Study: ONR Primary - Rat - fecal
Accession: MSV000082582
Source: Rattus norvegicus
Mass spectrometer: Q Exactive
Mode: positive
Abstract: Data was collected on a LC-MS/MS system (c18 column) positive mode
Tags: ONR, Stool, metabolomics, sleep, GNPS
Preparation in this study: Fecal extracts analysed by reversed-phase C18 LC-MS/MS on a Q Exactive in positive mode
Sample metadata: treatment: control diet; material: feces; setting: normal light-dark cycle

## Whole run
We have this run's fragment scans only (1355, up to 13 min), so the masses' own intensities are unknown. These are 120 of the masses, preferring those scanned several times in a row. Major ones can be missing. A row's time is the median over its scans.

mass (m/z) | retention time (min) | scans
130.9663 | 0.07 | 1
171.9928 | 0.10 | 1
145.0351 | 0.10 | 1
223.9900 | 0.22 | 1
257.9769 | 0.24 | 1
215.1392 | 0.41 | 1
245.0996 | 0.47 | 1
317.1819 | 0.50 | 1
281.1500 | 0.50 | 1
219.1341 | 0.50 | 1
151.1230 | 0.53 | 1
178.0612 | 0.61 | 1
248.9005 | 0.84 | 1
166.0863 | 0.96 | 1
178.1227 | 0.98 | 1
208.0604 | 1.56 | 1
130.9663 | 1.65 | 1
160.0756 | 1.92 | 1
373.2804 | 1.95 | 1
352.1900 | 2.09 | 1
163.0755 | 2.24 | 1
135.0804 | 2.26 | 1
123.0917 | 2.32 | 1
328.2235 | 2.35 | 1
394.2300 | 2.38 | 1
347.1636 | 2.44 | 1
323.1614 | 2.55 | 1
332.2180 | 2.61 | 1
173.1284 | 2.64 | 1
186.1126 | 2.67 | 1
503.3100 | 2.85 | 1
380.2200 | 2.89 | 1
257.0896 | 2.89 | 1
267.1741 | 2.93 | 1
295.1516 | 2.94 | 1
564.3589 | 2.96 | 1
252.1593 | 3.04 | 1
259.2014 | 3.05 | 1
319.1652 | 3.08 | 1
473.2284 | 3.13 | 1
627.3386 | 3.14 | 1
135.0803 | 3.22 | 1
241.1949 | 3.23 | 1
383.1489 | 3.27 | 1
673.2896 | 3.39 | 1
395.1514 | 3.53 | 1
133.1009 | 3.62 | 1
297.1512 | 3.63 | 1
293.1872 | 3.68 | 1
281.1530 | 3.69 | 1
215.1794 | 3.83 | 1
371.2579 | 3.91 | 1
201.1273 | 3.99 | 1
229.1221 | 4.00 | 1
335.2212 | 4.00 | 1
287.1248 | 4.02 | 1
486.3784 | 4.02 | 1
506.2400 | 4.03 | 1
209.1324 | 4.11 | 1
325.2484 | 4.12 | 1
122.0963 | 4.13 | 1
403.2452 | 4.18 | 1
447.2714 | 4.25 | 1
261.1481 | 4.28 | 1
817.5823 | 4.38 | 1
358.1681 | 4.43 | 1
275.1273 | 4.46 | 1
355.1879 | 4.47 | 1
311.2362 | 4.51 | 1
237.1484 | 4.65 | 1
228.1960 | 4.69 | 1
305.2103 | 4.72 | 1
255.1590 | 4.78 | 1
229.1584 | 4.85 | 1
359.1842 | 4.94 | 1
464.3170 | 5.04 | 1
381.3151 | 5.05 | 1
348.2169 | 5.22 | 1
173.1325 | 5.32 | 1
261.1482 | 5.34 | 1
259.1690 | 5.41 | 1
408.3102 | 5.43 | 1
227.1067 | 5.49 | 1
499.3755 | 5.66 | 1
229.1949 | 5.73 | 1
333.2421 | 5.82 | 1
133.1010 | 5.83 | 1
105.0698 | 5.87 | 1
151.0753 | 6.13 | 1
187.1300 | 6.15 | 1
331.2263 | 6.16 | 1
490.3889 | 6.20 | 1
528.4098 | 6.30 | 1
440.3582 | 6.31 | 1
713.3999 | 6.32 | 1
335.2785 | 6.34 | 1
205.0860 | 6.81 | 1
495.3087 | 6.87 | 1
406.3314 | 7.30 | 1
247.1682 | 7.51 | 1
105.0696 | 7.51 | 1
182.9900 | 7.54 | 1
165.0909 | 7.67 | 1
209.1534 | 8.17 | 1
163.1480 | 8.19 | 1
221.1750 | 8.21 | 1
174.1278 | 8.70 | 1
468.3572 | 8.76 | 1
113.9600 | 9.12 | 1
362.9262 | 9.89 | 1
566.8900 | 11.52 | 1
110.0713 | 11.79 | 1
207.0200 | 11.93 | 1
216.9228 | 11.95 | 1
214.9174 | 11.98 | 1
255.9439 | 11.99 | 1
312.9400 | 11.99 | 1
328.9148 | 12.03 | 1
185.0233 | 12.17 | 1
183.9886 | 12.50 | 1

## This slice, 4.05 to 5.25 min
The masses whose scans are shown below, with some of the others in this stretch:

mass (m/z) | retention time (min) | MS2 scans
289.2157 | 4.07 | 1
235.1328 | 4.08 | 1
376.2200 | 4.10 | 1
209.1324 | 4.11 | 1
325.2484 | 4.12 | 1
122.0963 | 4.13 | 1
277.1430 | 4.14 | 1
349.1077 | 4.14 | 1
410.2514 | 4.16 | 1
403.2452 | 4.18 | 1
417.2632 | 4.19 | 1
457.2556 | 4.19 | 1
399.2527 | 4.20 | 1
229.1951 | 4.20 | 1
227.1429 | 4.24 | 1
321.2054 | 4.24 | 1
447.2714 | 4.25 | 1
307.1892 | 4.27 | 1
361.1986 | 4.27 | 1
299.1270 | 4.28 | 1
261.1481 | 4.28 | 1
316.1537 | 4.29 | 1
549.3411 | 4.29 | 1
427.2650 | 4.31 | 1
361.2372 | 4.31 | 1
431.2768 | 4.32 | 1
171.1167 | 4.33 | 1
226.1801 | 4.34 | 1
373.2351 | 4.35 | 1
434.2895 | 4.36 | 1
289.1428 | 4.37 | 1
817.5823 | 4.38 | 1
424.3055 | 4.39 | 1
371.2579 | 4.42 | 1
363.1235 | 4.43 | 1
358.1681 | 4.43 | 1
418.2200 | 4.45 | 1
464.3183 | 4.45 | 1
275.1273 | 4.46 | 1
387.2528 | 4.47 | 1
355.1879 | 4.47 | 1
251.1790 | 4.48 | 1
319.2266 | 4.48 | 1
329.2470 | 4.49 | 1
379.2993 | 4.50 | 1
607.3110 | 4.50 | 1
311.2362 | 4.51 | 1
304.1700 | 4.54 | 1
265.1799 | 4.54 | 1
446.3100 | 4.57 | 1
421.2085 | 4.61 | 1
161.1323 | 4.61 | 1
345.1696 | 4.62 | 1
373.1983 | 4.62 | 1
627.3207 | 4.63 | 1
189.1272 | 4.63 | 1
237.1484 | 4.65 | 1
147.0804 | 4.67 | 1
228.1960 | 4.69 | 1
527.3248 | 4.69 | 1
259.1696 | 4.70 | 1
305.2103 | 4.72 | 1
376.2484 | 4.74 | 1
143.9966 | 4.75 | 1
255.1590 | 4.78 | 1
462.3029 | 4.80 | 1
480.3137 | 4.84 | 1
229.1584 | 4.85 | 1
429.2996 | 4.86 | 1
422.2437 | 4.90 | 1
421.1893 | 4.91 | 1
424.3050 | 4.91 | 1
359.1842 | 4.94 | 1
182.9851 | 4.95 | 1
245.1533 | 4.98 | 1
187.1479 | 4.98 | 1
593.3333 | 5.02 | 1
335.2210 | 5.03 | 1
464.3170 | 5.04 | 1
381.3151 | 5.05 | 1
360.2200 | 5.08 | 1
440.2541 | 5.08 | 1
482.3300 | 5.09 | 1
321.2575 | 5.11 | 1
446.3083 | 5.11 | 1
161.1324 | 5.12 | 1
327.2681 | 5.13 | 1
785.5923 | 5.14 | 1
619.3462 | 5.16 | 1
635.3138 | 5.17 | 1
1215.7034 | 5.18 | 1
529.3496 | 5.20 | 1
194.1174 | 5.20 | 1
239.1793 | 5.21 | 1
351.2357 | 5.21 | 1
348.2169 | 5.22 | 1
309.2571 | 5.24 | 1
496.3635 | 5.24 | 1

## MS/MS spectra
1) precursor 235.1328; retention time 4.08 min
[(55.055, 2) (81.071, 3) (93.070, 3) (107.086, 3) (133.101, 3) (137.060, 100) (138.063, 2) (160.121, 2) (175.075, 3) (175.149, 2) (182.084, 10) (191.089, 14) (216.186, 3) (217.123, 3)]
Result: Composition C14H19O3+; not identified further. Estimated probability 1.00.
Peaks: 137.060 = C8H9O2+ loss of C6H10O

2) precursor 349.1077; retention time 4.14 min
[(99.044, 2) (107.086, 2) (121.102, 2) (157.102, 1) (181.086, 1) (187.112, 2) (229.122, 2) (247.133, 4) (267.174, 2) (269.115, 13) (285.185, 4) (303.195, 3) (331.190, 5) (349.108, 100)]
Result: C16H22NaO5S+; most likely C16H22O5S as [M+Na]+. No structure assigned. Estimated probability 0.93.
Peaks: 349.108 = precursor; 269.115 = C15H18NaO3+ loss of CH4O2S; 247.133 = C15H19O3+; 229.122 = C15H17O2+; 187.112 = C13H15O+; 181.086 = C10H13O3+; 157.102 = C12H13+; 121.102 = C9H13+; 107.086 = C8H11+; 99.044 = C5H7O2+

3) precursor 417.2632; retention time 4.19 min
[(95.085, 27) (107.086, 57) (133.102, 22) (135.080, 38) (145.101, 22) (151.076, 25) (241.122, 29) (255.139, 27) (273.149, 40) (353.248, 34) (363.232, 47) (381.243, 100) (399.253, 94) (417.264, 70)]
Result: Composition C25H37O5+; not identified further. Estimated probability 1.00. Class: Prenol lipids.
Peaks: 417.264 = precursor; 399.253 = C25H35O4+ loss of H2O; 381.243 = C25H33O3+ loss of 2 H2O; 363.232 = C25H31O2+ loss of 3 H2O; 353.248 = C24H33O2+ loss of CH2O2 + H2O; 273.149 = C17H21O3+; 255.139 = C17H19O2+; 241.122 = C16H17O2+; 151.076 = C9H11O2+; 145.101 = C11H13+; 135.080 = C9H11O+; 133.102 = C10H13+; 107.086 = C8H11+; 95.085 = C7H11+

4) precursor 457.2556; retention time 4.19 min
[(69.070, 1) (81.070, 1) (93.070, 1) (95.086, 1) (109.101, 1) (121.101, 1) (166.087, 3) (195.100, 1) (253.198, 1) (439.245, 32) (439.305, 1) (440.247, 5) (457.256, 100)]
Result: C25H38NaO6+; most likely C25H38O6 as [M+Na]+. No structure assigned. Estimated probability 0.91. Class: Prenol lipids.
Peaks: 457.256 = precursor; 439.245 = C25H36NaO5+ loss of H2O; 81.070 = C6H9+

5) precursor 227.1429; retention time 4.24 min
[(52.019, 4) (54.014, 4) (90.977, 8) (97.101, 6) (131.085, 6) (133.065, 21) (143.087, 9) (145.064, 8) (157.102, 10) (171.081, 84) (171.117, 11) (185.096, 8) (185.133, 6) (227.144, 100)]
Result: Composition C16H19O+; not identified further. Estimated probability 1.00.
Peaks: 227.144 = precursor; 185.133 = C14H17+ loss of C2H2O; 185.096 = C13H13O+ loss of C3H6; 171.117 = C13H15+ loss of C3H4O; 171.081 = C12H11O+ loss of C4H8; 157.102 = C12H13+ loss of C4H6O; 145.064 = C10H9O+ loss of C6H10; 133.065 = C9H9O+ loss of C7H10; 131.085 = C10H11+ loss of C6H8O; 97.101 = C7H13+

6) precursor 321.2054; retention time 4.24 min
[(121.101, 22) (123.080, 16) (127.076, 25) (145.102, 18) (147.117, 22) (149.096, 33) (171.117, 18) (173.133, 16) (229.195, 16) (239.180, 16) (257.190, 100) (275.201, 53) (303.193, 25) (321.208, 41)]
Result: Composition C19H29O4+; not identified further. Estimated probability 0.99.
Peaks: 321.208 = precursor; 275.201 = C18H27O2+ loss of CH2O2; 257.190 = C18H25O+ loss of CH2O2 + H2O; 239.180 = C18H23+; 229.195 = C17H25+ loss of C2H4O4; 173.133 = C13H17+; 171.117 = C13H15+; 149.096 = C10H13O+; 147.117 = C11H15+; 145.102 = C11H13+; 127.076 = C7H11O2+; 123.080 = C8H11O+; 121.101 = C9H13+

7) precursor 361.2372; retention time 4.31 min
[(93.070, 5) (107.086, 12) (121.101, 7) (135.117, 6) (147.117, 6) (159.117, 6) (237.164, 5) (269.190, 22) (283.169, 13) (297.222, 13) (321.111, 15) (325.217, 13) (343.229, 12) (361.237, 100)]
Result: Composition C22H33O4+; not identified further. Estimated probability 1.00.
Structure candidates for C22H32O4 [M+H]+, most likely first: CC(C(=O)O)C1CCC2C3CCC4CC5CCC4(C)C3(O5)C(=O)CC12C, p=12%; CC1C(=O)OC2C(O)C3C4CCC5CC6OC6CC5(C)C4CCC3(C)C12, p=7%; CC1C(=O)OC2CC3C4CC(=O)C5CC(O)CCC5(C)C4CCC3(C)C21 (in silico), p=7%; CC(C(=O)O)C1CCC2C3CCC4CC(=O)CCC4(C)C3C(=O)CC12C, p=5%; not listed, p=69%
Peaks: 361.237 = precursor; 325.217 = C22H29O2+ loss of 2 H2O; 297.222 = C21H29O+ loss of CH2O2 + H2O; 283.169 = C19H23O2+; 269.190 = C19H25O+ loss of C3H8O3; 159.117 = C12H15+; 147.117 = C11H15+; 135.117 = C10H15+; 121.101 = C9H13+; 107.086 = C8H11+; 93.070 = C7H9+

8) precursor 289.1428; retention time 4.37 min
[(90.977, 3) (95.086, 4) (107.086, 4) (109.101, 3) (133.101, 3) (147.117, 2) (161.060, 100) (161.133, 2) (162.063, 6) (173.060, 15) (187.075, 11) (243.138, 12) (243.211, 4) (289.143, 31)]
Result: Composition C17H21O4+; not identified further. Estimated probability 1.00. Class: Prenol lipids.
Peaks: 289.143 = precursor; 243.138 = C16H19O2+ loss of CH2O2; 187.075 = C12H11O2+; 173.060 = C11H9O2+; 161.060 = C10H9O2+

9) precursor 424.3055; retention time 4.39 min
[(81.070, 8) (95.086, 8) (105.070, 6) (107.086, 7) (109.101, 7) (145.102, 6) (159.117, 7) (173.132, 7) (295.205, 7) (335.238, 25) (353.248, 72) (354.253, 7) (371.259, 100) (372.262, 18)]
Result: Level 3: C24H38O5 | [M+NH4]+ | 3-Dehydrocholic acid or isomer | C(C)(CCC(=O)O)C1CCC2C3C(O)CC4CC(=O)CCC4(C)C3CC(O)C12C. Belongs to Lipids and lipid-like molecules / Steroids and steroid derivatives.
Peaks: 371.259 = C24H35O3+ loss of 2 H2O + NH3; 353.248 = C24H33O2+; 335.238 = C24H31O+; 173.132 = C13H17+; 159.117 = C12H15+; 145.102 = C11H13+; 107.086 = C8H11+; 105.070 = C8H9+; 95.086 = C7H11+; 81.070 = C6H9+

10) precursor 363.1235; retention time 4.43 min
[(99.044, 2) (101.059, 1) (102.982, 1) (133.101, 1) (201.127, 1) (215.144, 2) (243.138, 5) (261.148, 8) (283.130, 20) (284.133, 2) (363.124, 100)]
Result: C17H24NaO5S+; most likely C17H24O5S as [M+Na]+. No structure assigned. This ion alone may not settle the call. Estimated probability 0.90.
Peaks: 363.124 = precursor; 283.130 = C16H20NaO3+ loss of CH4O2S; 261.148 = C16H21O3+; 243.138 = C16H19O2+; 215.144 = C15H19O+; 201.127 = C14H17O+; 133.101 = C10H13+; 102.982 = CH4NaO2S+; 101.059 = C5H9O2+; 99.044 = C5H7O2+

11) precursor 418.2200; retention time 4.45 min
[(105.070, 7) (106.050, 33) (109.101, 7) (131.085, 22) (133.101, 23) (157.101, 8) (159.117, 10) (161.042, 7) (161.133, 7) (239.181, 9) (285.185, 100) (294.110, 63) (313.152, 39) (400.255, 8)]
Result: Composition C23H32NO6+; not identified further. Estimated probability 0.98. Class: Prenol lipids.
Peaks: 313.152 = C15H23NO6+•; 294.110 = C15H18O6+•; 285.185 = C19H25O2+; 239.181 = C18H23+; 161.133 = C12H17+; 159.117 = C12H15+; 157.101 = C12H13+; 133.101 = C10H13+; 131.085 = C10H11+; 109.101 = C8H13+; 106.050 = C3H8NO3+; 105.070 = C8H9+

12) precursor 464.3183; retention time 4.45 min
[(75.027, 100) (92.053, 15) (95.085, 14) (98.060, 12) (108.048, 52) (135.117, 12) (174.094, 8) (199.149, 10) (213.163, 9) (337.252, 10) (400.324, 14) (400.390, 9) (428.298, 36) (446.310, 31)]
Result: Composition C27H46NO3S+; not identified further. Estimated probability 0.92. Class: Steroids and steroid derivatives.
Structure candidates, most likely first: CSCCNC(=O)CCC(C)C1CCC2C3C(O)C(O)C4CC(O)CCC4(C)C3CCC12C as [M+H-H2O]+, p=7%; CSCCNC(=O)CCC(C)C1CCC2C3C(O)CC4CC(=O)CCC4(C)C3CCC12C as [M+H]+ (in silico), p=6%; CSCCNC(=O)CCC(C)C1CCC2C3CCC4CC(=O)CCC4(C)C3CC(O)C12C as [M+H]+ (in silico), p=4%; not listed, p=83%
Peaks: 446.310 = C27H44NO2S+ loss of H2O; 428.298 = C27H42NOS+ loss of 2 H2O; 337.252 = C24H33O+; 199.149 = C15H19+; 174.094 = C8H16NOS+; 135.117 = C10H15+; 108.048 = C3H10NOS+; 98.060 = C5H8NO+; 95.085 = C7H11+; 92.053 = C3H10NS+; 75.027 = C3H7S+

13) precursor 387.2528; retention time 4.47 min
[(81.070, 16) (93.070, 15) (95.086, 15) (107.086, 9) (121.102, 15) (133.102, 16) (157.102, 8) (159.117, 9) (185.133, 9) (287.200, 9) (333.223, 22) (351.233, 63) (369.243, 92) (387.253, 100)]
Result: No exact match. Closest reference: cholic acid, CC(CCC(=O)O)C1CCC2C3C(O)CC4CC(O)CCC4(C)C3CC(O)C12C ([M+H-H2O]+ 391.2843), shifted by -4.0313 (-H4). That gives C24H35O4+. The scaffold is a hypothesis.
Peaks: 387.253 = precursor; 369.243 = C24H33O3+ loss of H2O; 351.233 = C24H31O2+ loss of 2 H2O; 185.133 = C14H17+; 159.117 = C12H15+; 157.102 = C12H13+; 133.102 = C10H13+; 121.102 = C9H13+; 107.086 = C8H11+; 95.086 = C7H11+; 93.070 = C7H9+; 81.070 = C6H9+

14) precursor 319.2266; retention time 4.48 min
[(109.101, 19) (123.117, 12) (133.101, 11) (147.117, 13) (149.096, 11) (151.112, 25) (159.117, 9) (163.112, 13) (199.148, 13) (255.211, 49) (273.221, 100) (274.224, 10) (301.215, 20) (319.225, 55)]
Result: Composition C20H31O3+; not identified further. Estimated probability 1.00. Class: Prenol lipids.
Peaks: 319.225 = precursor; 301.215 = C20H29O2+ loss of H2O; 273.221 = C19H29O+ loss of CH2O2; 255.211 = C19H27+ loss of CH2O2 + H2O; 199.148 = C15H19+; 163.112 = C11H15O+; 159.117 = C12H15+; 151.112 = C10H15O+; 149.096 = C10H13O+; 147.117 = C11H15+; 133.101 = C10H13+; 123.117 = C9H15+; 109.101 = C8H13+

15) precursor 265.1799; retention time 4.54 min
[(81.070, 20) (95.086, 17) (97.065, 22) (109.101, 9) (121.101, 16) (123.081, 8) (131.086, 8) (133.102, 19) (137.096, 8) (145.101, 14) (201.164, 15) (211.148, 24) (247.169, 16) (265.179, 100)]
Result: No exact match. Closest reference: FA 18:2;O3 ([M+H-2H2O]+ 293.2111), shifted by -28.0313 (-C2H4). That gives C16H25O3+. The scaffold is a hypothesis.
Peaks: 265.179 = precursor; 247.169 = C16H23O2+ loss of H2O; 211.148 = C16H19+ loss of 3 H2O; 201.164 = C15H21+ loss of CH2O2 + H2O; 145.101 = C11H13+; 137.096 = C9H13O+; 133.102 = C10H13+; 131.086 = C10H11+; 123.081 = C8H11O+; 121.101 = C9H13+; 109.101 = C8H13+; 97.065 = C6H9O+; 95.086 = C7H11+; 81.070 = C6H9+

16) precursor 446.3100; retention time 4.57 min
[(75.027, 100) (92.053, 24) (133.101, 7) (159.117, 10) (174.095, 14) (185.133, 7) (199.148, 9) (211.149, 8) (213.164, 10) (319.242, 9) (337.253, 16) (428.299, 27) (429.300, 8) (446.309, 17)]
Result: Ion formula probably C27H44NO2S+. Estimated probability 0.72.
Peaks: 446.309 = precursor; 428.299 = C27H42NOS+ loss of H2O; 337.253 = C24H33O+; 319.242 = C24H31+; 213.164 = C16H21+; 211.149 = C16H19+; 199.148 = C15H19+; 185.133 = C14H17+; 174.095 = C8H16NOS+; 159.117 = C12H15+; 133.101 = C10H13+; 92.053 = C3H10NS+; 75.027 = C3H7S+

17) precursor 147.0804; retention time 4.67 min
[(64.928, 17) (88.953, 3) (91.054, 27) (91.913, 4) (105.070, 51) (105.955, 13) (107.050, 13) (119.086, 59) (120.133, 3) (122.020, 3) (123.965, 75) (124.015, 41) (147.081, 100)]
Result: Composition C10H11O+; not identified further. Estimated probability 1.00.
Structure candidates for C10H12O2 [M+H-H2O]+, most likely first: 4-Isopropylbenzoic acid, CC(C)c1ccc(C(=O)O)cc1, p=5%; Thymoquinone, CC1=CC(=O)C(C(C)C)=CC1=O, p=3%; 2,4,6-trimethylbenzoic acid, Cc1cc(C)c(C(=O)O)c(C)c1, p=3%; not listed, p=89%
Peaks: 147.081 = precursor; 119.086 = C9H11+ loss of CO; 107.050 = C7H7O+ loss of C3H4; 105.070 = C8H9+ loss of C2H2O; 91.054 = C7H7+ loss of C3H4O

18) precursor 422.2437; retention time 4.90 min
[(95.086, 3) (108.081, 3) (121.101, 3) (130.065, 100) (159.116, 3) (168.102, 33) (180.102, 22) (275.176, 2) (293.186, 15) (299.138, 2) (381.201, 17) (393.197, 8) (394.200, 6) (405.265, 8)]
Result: C25H32N3O3+; most likely C25H31N3O3 as [M+H]+. No structure assigned. Estimated probability 0.87.
Peaks: 293.186 = C16H25N2O3+; 180.102 = C10H14NO2+; 168.102 = C9H14NO2+; 130.065 = C9H8N+

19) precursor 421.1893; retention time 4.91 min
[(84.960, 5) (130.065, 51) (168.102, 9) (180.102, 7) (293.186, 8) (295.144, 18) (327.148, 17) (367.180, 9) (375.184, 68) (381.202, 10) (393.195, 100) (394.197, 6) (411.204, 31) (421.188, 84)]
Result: Tentative formulas, best first: C21H30N2O5P+, score 0.22. Mass differences fit CO to 393.195, CH2O2 to 375.184. Small ions: 130.065 C9H8N+. Often a marker: 130.065 (indole methylene); isomers are possible.

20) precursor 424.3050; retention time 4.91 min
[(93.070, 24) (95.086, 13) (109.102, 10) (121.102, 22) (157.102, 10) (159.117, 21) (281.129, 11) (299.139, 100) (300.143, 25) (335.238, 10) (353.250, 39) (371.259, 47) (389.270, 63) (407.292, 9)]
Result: Composition C24H42NO5+; not identified further. Estimated probability 0.99. Class: Steroids and steroid derivatives.
Peaks: 389.270 = C24H37O4+ loss of H2O + NH3; 371.259 = C24H35O3+ loss of 2 H2O + NH3; 335.238 = C24H31O+; 159.117 = C12H15+; 157.102 = C12H13+; 121.102 = C9H13+; 109.102 = C8H13+; 95.086 = C7H11+; 93.070 = C7H9+

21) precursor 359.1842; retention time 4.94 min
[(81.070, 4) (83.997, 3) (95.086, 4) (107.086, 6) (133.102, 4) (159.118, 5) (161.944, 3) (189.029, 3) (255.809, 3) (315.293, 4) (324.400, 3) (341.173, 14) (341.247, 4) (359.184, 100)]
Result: Composition C21H27O5+; not identified further. This scan alone may not settle the call.

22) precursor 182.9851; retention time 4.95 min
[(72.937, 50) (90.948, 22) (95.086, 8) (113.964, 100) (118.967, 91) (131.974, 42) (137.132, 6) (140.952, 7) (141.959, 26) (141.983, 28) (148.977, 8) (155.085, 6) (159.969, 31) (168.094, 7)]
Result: Reads as inorganic or metal-containing ion. Estimated probability 0.80.

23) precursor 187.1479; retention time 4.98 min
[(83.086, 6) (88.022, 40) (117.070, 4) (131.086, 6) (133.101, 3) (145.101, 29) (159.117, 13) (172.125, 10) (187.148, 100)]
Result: Composition C14H19+; not identified further. Estimated probability 1.00.
Peaks: 187.148 = precursor; 172.125 = C13H16+•; 159.117 = C12H15+ loss of C2H4; 145.101 = C11H13+ loss of C3H6; 133.101 = C10H13+ loss of C4H6; 131.086 = C10H11+ loss of C4H8; 117.070 = C9H9+ loss of C5H10; 83.086 = C6H11+

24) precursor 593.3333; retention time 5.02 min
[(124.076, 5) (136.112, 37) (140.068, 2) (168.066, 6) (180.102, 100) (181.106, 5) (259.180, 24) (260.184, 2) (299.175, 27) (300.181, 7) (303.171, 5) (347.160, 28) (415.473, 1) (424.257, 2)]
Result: Tentatively Urobilinogen, CCC1=C(C)C(Cc2[nH]c(Cc3[nH]c(CC4NC(=O)C(C)=C4CC)c(C)c3CCC(=O)O)c(CCC(=O)O)c2C)NC1=O (C33H44N4O6, [M+H]+). Estimated probability 0.61. Class: Tetrapyrroles and derivatives.
Structure candidates for C33H44N4O6 [M+H]+, most likely first: Urobilinogen, CCC1=C(C)C(Cc2[nH]c(Cc3[nH]c(CC4NC(=O)C(C)=C4CC)c(C)c3CCC(=O)O)c(CCC(=O)O)c2C)NC1=O, p=61%; CCC1=C(C)C(Cc2[nH]c(Cc3[nH]c(CC4NC(=O)C(CC)=C4C)c(C)c3CCC(=O)O)c(CCC(=O)O)c2C)NC1=O, p=8%; not listed, p=31%
Peaks: 347.160 = C18H23N2O5+; 303.171 = C17H23N2O3+; 299.175 = C18H23N2O2+; 259.180 = C16H23N2O+; 180.102 = C10H14NO2+; 168.066 = C8H10NO3+; 136.112 = C9H14N+; 124.076 = C7H10NO+

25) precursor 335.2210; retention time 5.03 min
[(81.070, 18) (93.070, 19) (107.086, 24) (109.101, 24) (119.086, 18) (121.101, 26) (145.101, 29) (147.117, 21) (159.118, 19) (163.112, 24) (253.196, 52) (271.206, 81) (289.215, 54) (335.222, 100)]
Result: C20H31O4+; most likely C20H30O4 as [M+H]+. No structure assigned. Estimated probability 0.85. Class: Prenol lipids.
Peaks: 335.222 = precursor; 271.206 = C19H27O+ loss of CH2O2 + H2O; 253.196 = C19H25+; 163.112 = C11H15O+; 159.118 = C12H15+; 147.117 = C11H15+; 145.101 = C11H13+; 121.101 = C9H13+; 119.086 = C9H11+; 109.101 = C8H13+; 107.086 = C8H11+; 93.070 = C7H9+; 81.070 = C6H9+

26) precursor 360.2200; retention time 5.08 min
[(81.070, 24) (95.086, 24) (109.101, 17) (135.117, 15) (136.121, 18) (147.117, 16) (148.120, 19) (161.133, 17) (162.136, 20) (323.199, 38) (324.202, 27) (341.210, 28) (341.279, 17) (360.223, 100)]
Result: Small ions: 161.133 C12H17+, 147.117 C11H15+, 135.117 C10H15+, 109.101 C8H13+, 95.086 C7H11+, 81.070 C6H9+.

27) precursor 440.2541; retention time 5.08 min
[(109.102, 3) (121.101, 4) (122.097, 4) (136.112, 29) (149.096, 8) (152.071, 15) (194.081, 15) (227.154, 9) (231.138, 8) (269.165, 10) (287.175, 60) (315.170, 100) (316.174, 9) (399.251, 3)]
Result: Ion formula probably C25H34N3O4+. This spectrum alone may not be enough to confirm it. Estimated probability 0.65.
Peaks: 315.170 = C18H23N2O3+; 287.175 = C17H23N2O2+; 269.165 = C17H21N2O+; 231.138 = C15H19O2+; 227.154 = C15H19N2+; 194.081 = C10H12NO3+; 152.071 = C8H10NO2+; 149.096 = C10H13O+; 136.112 = C9H14N+; 122.097 = C8H12N+

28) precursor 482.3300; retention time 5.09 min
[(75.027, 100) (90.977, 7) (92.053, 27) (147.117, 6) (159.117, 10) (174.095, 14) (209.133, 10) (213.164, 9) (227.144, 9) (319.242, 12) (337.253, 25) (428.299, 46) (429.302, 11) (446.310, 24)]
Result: Tentatively CSCCNC(=O)CCC(C)C1CCC2C3C(O)C(O)C4CC(O)CCC4(C)C3CCC12C (C27H47NO4S, [M+H]+). Estimated probability 0.55. Class: Steroids and steroid derivatives.
Structure candidates for C27H47NO4S [M+H]+, most likely first: CSCCNC(=O)CCC(C)C1CCC2C3C(O)C(O)C4CC(O)CCC4(C)C3CCC12C, p=55%; CSCCNC(=O)CCC(C)C1CCC2C3C(O)CC4CC(O)CCC4(C)C3CC(O)C12C, p=17%; not listed, p=28%
Peaks: 446.310 = C27H44NO2S+ loss of 2 H2O; 428.299 = C27H42NOS+ loss of 3 H2O; 337.253 = C24H33O+; 319.242 = C24H31+; 227.144 = C16H19O+; 213.164 = C16H21+; 209.133 = C16H17+; 174.095 = C8H16NOS+; 159.117 = C12H15+; 147.117 = C11H15+; 92.053 = C3H10NS+; 75.027 = C3H7S+

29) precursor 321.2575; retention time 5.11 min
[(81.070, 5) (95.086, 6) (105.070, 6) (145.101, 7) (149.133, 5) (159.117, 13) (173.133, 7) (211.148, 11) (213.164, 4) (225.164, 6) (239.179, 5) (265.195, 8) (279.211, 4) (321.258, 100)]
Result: Ion formula probably C24H33+. This scan alone may not settle the call. Estimated probability 0.85.
Structure candidates for C24H36O2 [M+H-2H2O]+, most likely first: CC12CCC(O)CC1=CC(O)C1C2CCC2(C)C(C3=CCCC3)CCC12, p=26%; CC#CC(C)(O)C1CCC2C3CC=C4CC(O)CCC4(C)C3CCC21C, p=5%; CC12CCC(C3=CCCC3)CC1=CC(O)C1C2CCC2(C)C(O)CCC12, p=5%; C=CCC1(O)CC2C3CC=C4CC(O)CCC4(C)C3CCC2(C)C1=CC, p=3%; not listed, p=61%
Peaks: 321.258 = precursor; 279.211 = C21H27+ loss of C3H6; 265.195 = C20H25+ loss of C4H8; 239.179 = C18H23+ loss of C6H10; 225.164 = C17H21+ loss of C7H12; 213.164 = C16H21+; 211.148 = C16H19+; 173.133 = C13H17+; 159.117 = C12H15+; 149.133 = C11H17+; 145.101 = C11H13+; 105.070 = C8H9+; 95.086 = C7H11+; 81.070 = C6H9+

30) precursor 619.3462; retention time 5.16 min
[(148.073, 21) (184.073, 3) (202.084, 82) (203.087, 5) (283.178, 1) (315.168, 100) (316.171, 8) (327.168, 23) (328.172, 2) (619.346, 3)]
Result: Likely Stercobilinogen, CCC1C(=O)NC(Cc2[nH]c(Cc3[nH]c(CC4NC(=O)C(C)C4CC)c(C)c3CCC(=O)O)c(CCC(=O)O)c2C)C1C (C33H48N4O6, [M+Na]+). Estimated probability 0.77.
Structure candidates for C33H48N4O6 [M+Na]+, most likely first: Stercobilinogen, CCC1C(=O)NC(Cc2[nH]c(Cc3[nH]c(CC4NC(=O)C(C)C4CC)c(C)c3CCC(=O)O)c(CCC(=O)O)c2C)C1C, p=77%; not listed, p=23%
Peaks: 619.346 = precursor; 202.084 = C10H13NNaO2+; 148.073 = C7H11NNaO+

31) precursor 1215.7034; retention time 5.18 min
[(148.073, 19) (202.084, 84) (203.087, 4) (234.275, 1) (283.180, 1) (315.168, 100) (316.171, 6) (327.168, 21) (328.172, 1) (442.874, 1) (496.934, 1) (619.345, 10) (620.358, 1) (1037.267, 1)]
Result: Elutes with scan 30, and the two masses fit one molecule, C33H48N4O6, as [M+Na]+ there and [2M+Na]+ here. That would make the ion C66H96N8NaO12+.
Peaks: 148.073 = C7H11NNaO+

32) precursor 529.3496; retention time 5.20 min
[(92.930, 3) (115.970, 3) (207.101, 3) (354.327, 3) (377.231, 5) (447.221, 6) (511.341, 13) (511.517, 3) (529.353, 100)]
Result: Ion formula probably C30H50NaO6+. Estimated probability 0.87.
Structure candidates for C30H50O6 [M+Na]+, most likely first: CC(C)(O)C(O)CCC(CO)C1CCC2(C)C3=C(CC(O)C12C)C1(C)CC(=O)C(O)C(C)(C)C1CC3, p=11%; Fasciculol I, CC(C)(O)C(O)CCC(CO)C1CCC2(C)C3=C(CC(=O)C12C)C1(C)CC(O)C(O)C(C)(C)C1CC3, p=5%; not listed, p=84%
Peaks: 529.353 = precursor; 511.341 = C30H48NaO5+ loss of H2O; 207.101 = C12H15O3+

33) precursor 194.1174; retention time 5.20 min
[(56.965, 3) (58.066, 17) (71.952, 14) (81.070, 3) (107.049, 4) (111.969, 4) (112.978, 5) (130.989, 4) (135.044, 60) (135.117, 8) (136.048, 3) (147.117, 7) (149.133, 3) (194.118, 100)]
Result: C11H16NO2+; most likely C11H16NO2 as [M]+. No structure assigned. Estimated probability 0.78.
Structure candidates for C11H16NO2 [M]+, most likely first: (4-carboxyphenyl)methyl-trimethylazanium, C[N+](C)(C)Cc1ccc(C(=O)O)cc1, p=48%; (3-carboxyphenyl)methyl-trimethylazanium, C[N+](C)(C)Cc1cccc(C(=O)O)c1, p=3%; not listed, p=49%
Peaks: 194.118 = precursor; 135.117 = C10H15+ loss of CHNO2; 135.044 = C8H7O2+ loss of C3H9N; 107.049 = C7H7O+ loss of C4H9NO; 81.070 = C6H9+; 58.066 = C3H8N+

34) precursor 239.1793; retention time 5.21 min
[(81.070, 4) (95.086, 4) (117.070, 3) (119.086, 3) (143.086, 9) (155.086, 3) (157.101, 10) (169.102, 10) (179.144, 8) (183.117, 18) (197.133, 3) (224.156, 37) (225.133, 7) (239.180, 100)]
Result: Ion formula probably C18H23+. Estimated probability 0.78.
Peaks: 239.180 = precursor; 224.156 = C17H20+•; 197.133 = C15H17+ loss of C3H6; 183.117 = C14H15+ loss of C4H8; 169.102 = C13H13+ loss of C5H10; 157.101 = C12H13+ loss of C6H10; 155.086 = C12H11+ loss of C6H12; 143.086 = C11H11+ loss of C7H12; 119.086 = C9H11+; 117.070 = C9H9+; 95.086 = C7H11+; 81.070 = C6H9+

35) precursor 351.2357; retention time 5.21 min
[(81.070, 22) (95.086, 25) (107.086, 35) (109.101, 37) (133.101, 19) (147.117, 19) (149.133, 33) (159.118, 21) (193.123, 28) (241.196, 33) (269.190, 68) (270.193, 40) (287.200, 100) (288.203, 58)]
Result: Small ions: 149.133 C11H17+, 147.117 C11H15+, 133.101 C10H13+, 109.101 C8H13+, 107.086 C8H11+, 95.086 C7H11+, 81.070 C6H9+.

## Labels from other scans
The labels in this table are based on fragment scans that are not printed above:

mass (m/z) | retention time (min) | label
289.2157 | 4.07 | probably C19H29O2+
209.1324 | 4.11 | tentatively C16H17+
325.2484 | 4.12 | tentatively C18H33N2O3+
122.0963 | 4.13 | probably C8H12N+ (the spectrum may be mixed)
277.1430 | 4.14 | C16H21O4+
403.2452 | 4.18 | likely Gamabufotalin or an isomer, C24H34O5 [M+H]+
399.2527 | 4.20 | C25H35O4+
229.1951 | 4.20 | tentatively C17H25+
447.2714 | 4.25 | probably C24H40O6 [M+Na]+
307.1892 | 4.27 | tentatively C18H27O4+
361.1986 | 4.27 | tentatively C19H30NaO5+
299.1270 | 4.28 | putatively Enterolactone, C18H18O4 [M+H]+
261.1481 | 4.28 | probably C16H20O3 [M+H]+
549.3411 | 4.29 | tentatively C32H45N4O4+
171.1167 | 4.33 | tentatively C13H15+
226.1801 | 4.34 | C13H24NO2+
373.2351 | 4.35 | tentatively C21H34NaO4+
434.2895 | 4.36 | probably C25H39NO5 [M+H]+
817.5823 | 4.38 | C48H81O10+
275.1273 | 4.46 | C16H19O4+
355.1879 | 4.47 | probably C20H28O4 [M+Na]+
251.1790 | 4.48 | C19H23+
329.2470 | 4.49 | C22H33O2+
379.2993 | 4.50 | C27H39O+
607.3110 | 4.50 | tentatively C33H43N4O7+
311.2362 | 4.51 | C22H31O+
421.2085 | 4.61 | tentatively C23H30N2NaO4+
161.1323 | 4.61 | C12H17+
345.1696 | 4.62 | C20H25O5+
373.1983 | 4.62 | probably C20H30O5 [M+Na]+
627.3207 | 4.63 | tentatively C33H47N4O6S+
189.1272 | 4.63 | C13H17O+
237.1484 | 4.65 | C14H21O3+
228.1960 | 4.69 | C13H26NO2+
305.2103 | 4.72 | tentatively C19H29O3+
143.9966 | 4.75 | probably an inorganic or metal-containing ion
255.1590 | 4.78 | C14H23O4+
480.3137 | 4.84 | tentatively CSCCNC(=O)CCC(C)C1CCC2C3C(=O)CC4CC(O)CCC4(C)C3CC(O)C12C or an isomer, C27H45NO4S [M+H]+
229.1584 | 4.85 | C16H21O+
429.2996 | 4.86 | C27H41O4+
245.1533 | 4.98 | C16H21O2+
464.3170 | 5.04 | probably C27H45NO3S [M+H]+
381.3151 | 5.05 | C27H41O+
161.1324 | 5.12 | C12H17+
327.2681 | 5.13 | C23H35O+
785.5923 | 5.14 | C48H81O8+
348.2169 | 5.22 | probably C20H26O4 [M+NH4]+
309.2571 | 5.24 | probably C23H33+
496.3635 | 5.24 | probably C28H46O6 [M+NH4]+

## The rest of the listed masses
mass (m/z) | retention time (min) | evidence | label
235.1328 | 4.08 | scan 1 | C14H19O3+
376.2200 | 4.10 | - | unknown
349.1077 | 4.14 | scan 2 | probably C16H22O5S [M+Na]+
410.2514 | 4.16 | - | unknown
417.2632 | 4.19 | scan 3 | C25H37O5+
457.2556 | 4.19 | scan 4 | probably C25H38O6 [M+Na]+
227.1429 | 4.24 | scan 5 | C16H19O+
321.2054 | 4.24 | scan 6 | C19H29O4+
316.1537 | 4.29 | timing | probably [M+NH4]+ of the molecule that gives 299.1270 (putatively Enterolactone)
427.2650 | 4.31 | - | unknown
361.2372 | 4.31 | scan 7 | C22H33O4+
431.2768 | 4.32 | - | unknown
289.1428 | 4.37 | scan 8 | C17H21O4+
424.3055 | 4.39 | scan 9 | tentatively 3-Dehydrocholic acid or an isomer, C24H38O5 [M+NH4]+
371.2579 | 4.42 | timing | probably [M+H-2H2O]+ of the molecule that gives 424.3055 (tentatively 3-Dehydrocholic acid or an isomer)
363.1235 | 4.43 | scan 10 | probably C17H24O5S [M+Na]+
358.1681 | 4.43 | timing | probably [M+NH4]+ of the molecule that gives 363.1235 (C17H24O5S)
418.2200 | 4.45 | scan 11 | C23H32NO6+
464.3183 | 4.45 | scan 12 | C27H46NO3S+
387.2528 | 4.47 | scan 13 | C24H35O4+
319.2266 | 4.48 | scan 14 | C20H31O3+
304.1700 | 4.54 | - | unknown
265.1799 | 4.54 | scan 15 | C16H25O3+
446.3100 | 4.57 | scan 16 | tentatively C27H44NO2S+
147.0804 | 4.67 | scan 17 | C10H11O+
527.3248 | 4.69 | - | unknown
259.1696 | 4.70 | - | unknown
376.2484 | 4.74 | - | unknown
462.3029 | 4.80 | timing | probably [M+H-H2O]+ of the molecule that gives 480.3137 (C27H45NO4S)
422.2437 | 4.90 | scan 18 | probably C25H31N3O3 [M+H]+
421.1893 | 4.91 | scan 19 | unknown
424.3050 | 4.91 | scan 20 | C24H42NO5+
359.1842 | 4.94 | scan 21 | probably C21H27O5+
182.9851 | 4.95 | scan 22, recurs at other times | probably an inorganic or metal-containing ion (perhaps background, or a peak's tail)
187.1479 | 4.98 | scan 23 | C14H19+
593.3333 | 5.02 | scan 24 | tentatively Urobilinogen, C33H44N4O6 [M+H]+
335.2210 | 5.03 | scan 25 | probably C20H30O4 [M+H]+
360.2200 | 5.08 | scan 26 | unknown
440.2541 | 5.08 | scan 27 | tentatively C25H34N3O4+
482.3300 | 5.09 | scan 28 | tentatively CSCCNC(=O)CCC(C)C1CCC2C3C(O)C(O)C4CC(O)CCC4(C)C3CCC12C, C27H47NO4S [M+H]+
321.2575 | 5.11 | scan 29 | tentatively C24H33+
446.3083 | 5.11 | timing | probably [M+H-2H2O]+ of the molecule that gives 482.3300 (C27H47NO4S)
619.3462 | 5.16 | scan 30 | likely Stercobilinogen, C33H48N4O6 [M+Na]+
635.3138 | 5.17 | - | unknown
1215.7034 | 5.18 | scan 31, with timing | probably [2M+Na]+ of the molecule that gives 619.3462 (likely Stercobilinogen)
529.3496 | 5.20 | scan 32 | tentatively C30H50NaO6+
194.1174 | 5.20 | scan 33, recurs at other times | probably C11H16NO2 [M]+ (perhaps background, or a peak's tail)
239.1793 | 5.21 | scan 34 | tentatively C18H23+
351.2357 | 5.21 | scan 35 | unknown

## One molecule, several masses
- At 4.28 min, 2 masses probably come from one molecule, putatively Enterolactone (C18H18O4): 299.1270 [M+H]+ and 316.1537 [M+NH4]+.
- At 4.39 min, 2 masses probably come from one molecule, tentatively 3-Dehydrocholic acid or an isomer (C24H38O5): 424.3055 [M+NH4]+ and 371.2579 [M+H-2H2O]+.
- At 4.43 min, 2 masses probably come from one molecule, C17H24O5S: 363.1235 [M+Na]+ and 358.1681 [M+NH4]+.
- At 4.84 min, 2 masses probably come from one molecule, tentatively CSCCNC(=O)CCC(C)C1CCC2C3C(=O)CC4CC(O)CCC4(C)C3CC(O)C12C or an isomer (C27H45NO4S): 480.3137 [M+H]+ and 462.3029 [M+H-H2O]+.
- At 5.09 min, 2 masses probably come from one molecule, tentatively CSCCNC(=O)CCC(C)C1CCC2C3C(O)C(O)C4CC(O)CCC4(C)C3CCC12C (C27H47NO4S): 482.3300 [M+H]+ and 446.3083 [M+H-2H2O]+.
- At 5.16 min, 2 masses probably come from one molecule, likely Stercobilinogen (C33H48N4O6): 619.3462 [M+Na]+ and 1215.7034 [2M+Na]+.